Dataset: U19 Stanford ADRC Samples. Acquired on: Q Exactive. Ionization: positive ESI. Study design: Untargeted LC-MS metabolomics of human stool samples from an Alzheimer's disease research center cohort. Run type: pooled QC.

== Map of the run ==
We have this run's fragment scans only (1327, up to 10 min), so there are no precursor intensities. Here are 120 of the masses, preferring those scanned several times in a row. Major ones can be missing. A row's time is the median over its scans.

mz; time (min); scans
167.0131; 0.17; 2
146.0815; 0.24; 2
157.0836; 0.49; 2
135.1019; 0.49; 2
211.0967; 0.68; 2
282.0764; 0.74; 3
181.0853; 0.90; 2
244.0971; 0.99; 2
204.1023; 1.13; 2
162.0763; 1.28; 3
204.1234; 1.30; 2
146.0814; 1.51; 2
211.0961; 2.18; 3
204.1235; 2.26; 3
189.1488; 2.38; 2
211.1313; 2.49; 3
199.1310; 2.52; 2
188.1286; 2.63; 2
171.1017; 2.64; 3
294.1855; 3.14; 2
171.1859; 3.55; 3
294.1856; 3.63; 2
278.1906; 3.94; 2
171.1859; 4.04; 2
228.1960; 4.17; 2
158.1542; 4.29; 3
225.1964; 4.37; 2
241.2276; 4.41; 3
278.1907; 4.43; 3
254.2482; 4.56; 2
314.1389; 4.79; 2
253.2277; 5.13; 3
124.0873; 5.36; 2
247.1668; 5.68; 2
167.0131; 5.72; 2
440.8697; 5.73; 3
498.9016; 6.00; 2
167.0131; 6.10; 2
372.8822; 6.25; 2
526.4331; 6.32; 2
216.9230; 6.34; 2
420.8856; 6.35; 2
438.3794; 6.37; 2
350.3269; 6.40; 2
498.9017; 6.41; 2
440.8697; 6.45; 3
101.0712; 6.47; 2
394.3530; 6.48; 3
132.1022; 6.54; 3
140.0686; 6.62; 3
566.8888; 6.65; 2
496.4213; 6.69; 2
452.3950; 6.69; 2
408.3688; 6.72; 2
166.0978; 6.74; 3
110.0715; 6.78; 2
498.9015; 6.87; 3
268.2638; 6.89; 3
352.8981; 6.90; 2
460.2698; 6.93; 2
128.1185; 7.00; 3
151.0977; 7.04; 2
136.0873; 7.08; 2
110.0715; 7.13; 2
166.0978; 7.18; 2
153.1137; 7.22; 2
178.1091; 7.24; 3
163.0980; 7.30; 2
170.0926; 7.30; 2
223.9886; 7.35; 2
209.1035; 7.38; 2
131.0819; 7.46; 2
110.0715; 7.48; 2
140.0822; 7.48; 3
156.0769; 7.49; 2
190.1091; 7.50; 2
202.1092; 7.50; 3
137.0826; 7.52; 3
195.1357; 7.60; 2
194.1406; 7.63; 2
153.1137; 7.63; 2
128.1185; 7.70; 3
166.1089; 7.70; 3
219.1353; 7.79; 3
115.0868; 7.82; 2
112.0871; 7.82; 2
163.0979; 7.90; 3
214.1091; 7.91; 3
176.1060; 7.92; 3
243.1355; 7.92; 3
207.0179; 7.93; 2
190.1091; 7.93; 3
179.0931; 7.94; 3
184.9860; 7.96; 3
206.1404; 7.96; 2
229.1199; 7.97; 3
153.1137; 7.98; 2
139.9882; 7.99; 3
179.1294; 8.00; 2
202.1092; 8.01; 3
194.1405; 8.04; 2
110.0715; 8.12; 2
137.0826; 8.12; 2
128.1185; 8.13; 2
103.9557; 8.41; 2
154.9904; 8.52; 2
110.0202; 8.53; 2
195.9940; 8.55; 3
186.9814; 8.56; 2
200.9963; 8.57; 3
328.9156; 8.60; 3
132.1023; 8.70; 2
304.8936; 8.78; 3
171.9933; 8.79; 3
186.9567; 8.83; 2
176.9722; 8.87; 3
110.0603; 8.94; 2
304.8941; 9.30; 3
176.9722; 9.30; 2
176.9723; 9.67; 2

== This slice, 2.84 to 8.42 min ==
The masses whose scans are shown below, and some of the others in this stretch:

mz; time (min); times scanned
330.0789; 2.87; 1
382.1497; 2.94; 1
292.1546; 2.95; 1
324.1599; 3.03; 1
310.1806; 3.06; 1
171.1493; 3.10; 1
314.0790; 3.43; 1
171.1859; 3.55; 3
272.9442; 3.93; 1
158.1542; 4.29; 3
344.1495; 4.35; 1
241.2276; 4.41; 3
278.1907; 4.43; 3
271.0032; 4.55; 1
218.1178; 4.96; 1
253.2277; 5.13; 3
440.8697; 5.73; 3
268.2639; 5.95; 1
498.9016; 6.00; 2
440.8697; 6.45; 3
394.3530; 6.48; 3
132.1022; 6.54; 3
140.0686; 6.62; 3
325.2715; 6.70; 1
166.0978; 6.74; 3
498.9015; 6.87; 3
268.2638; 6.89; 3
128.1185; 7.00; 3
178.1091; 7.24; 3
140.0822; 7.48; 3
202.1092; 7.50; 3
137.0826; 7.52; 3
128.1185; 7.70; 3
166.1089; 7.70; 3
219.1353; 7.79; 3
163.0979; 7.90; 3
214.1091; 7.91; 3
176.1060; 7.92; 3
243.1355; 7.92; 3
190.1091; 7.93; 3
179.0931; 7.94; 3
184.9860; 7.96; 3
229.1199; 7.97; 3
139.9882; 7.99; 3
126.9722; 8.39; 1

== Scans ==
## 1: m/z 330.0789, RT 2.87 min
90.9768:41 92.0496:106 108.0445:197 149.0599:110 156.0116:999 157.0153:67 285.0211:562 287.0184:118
Mass differences fit C2H7N to 285.0211. By mass alone: 108.0445 C6H6NO+, 92.0496 C6H6N+.

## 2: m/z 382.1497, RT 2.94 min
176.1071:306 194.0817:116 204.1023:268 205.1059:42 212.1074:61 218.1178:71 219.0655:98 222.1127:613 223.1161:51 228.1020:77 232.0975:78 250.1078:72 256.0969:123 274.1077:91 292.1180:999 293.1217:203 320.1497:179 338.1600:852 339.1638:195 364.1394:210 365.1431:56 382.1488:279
Composition C18H24NO8+; not identified further.
Assigned peaks:
176.1071 C11H14NO+
194.0817 C10H12NO3+
204.1023 C12H14NO2+
212.1074 C14H14NO+
218.1178 C13H16NO2+
219.0655 C12H11O4+
222.1127 C12H16NO3+
228.1020 C14H14NO2+
232.0975 C13H14NO3+
250.1078 C13H16NO4+
256.0969 C15H14NO3+
274.1077 C15H16NO4+
292.1180 C15H18NO5+
320.1497 C17H22NO5+
338.1600 C17H24NO6+
364.1394 C18H22NO7+
382.1488 C18H24NO8+ precursor

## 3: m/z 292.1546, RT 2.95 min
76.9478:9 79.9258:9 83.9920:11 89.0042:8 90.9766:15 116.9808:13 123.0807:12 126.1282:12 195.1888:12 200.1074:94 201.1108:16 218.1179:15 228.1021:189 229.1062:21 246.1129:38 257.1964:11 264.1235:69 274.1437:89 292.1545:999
Ion C16H22NO4+, likely [M+H]+ of C16H21NO4; structure open.
Assigned peaks:
123.0807 C8H11O+
126.1282 C8H16N+
200.1074 C13H14NO+
218.1179 C13H16NO2+
228.1021 C14H14NO2+
246.1129 C14H16NO3+
264.1235 C14H18NO4+
274.1437 C16H20NO3+
292.1545 C16H22NO4+ precursor

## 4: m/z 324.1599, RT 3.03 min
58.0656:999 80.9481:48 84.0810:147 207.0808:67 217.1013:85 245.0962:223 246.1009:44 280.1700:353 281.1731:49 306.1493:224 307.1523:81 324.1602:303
Ion C20H22NO3+, likely [M+H]+ of C20H21NO3; structure open.
Assigned peaks:
58.0656 C3H8N+
84.0810 C5H10N+
207.0808 C15H11O+
217.1013 C17H13+
245.0962 C18H13O+
280.1700 C19H22NO+
306.1493 C20H20NO2+
324.1602 C20H22NO3+ precursor
Chance of each structure for C20H21NO3 [M+H]+:
CN(C)CCC=C1c2ccccc2COc2ccc(C(=O)O)cc21, p=0.40
not listed, p=0.60

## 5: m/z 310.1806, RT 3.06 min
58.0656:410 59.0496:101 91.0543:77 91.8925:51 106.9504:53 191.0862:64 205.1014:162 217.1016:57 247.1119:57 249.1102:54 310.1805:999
Composition C20H24NO2+; not identified further.
Assigned peaks:
58.0656 C3H8N+
59.0496 C3H7O+
91.0543 C7H7+
191.0862 C15H11+
205.1014 C16H13+
217.1016 C17H13+
247.1119 C18H15O+
310.1805 C20H24NO2+ precursor

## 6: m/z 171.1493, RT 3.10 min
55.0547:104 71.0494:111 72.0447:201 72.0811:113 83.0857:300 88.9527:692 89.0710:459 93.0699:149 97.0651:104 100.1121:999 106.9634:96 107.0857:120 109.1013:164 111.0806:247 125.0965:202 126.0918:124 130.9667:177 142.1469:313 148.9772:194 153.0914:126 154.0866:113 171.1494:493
Ion C9H19N2O+, likely [M+H]+ of C9H18N2O; structure open.
Assigned peaks:
55.0547 C4H7+
71.0494 C4H7O+
72.0447 C3H6NO+
72.0811 C4H10N+
83.0857 C6H11+
89.0710 C3H9N2O+
93.0699 C7H9+
97.0651 C6H9O+
100.1121 C6H14N+
107.0857 C8H11+
109.1013 C8H13+
111.0806 C7H11O+
125.0965 C8H13O+
126.0918 C7H12NO+
171.1494 C9H19N2O+ precursor

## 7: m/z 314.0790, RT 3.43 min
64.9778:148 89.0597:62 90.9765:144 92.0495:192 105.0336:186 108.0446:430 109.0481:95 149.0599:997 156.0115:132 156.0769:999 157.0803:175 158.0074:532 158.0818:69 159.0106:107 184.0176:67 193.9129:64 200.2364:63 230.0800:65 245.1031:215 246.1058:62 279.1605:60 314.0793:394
By mass alone: 156.0769 C6H10N3O2+, 108.0446 C6H6NO+, 92.0495 C6H6N+, 89.0597 C4H9O2+.

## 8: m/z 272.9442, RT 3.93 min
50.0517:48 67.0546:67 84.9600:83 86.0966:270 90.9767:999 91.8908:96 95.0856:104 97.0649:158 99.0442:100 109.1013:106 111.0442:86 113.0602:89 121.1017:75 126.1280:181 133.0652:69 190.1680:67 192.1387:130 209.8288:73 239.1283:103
By mass alone: 67.0546 C5H7+.

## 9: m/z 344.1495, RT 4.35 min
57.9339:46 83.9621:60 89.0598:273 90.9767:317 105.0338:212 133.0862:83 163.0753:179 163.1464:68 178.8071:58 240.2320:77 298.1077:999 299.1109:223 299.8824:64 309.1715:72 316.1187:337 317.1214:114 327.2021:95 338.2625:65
Ion C19H22NO5+, likely [M+H]+ of C19H21NO5; structure open.
Assigned peaks:
105.0338 C7H5O+
163.0753 C10H11O2+
298.1077 C17H16NO4+
316.1187 C17H18NO5+

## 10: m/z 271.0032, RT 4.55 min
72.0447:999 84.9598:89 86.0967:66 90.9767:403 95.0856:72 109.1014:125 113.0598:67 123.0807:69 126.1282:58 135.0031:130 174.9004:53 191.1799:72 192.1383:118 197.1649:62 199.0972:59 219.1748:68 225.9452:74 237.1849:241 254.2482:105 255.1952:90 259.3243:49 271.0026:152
Tentative composition C10H11N2OS3+.

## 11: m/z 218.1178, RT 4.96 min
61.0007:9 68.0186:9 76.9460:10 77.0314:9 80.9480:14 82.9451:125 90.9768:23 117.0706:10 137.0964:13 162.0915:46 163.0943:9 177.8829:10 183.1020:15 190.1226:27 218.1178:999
Mass differences fit CO to 190.1226. By mass alone: 137.0964 C9H13O+.

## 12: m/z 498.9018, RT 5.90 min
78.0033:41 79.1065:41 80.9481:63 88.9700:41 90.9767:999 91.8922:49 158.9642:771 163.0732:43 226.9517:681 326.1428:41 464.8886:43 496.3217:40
Reads as salt cluster ion.

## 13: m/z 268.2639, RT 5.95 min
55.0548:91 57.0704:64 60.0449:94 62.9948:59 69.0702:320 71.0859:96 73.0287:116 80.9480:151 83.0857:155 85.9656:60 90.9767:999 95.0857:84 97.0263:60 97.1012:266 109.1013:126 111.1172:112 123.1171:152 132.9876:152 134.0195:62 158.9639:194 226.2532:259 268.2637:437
Tentative composition C17H34NO+.

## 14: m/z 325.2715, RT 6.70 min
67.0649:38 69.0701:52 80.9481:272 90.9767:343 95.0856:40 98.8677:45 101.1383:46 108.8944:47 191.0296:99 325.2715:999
By mass alone: 95.0856 C7H11+, 69.0701 C5H9+.

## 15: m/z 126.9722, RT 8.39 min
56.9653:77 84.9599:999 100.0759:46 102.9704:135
Reads as inorganic or metal-containing ion.

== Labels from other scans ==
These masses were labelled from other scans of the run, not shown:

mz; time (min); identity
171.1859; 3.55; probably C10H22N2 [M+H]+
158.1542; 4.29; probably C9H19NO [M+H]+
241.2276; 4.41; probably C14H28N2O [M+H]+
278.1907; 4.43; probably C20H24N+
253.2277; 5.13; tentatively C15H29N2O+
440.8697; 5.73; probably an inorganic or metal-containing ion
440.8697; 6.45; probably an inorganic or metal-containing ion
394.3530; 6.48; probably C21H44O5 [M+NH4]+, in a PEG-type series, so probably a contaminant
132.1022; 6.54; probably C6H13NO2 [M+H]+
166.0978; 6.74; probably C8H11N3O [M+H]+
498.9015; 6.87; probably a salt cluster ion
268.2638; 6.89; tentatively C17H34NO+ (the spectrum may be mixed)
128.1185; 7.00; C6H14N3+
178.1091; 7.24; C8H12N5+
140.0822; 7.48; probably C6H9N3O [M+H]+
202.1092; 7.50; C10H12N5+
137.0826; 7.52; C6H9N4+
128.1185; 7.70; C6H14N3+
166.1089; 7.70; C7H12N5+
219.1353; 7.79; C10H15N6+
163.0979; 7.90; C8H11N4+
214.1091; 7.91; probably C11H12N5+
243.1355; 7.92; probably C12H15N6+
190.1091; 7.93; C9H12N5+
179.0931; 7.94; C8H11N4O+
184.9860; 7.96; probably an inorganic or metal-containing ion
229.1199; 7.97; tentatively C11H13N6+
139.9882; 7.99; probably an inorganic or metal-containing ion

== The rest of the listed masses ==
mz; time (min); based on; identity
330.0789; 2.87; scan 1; unlabelled
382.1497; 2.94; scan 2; C18H24NO8+
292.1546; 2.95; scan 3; probably C16H21NO4 [M+H]+
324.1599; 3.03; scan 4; probably C20H21NO3 [M+H]+
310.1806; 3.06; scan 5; C20H24NO2+
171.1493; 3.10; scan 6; probably C9H18N2O [M+H]+
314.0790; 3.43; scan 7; unlabelled
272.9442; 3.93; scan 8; unlabelled
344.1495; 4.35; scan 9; probably C19H21NO5 [M+H]+
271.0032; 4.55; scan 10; tentatively C10H11N2OS3+
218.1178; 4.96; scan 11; unlabelled
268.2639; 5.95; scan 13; tentatively C17H34NO+
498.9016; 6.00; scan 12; probably a salt cluster ion
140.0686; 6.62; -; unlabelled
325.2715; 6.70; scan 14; unlabelled
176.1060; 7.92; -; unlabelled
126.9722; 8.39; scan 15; probably an inorganic or metal-containing ion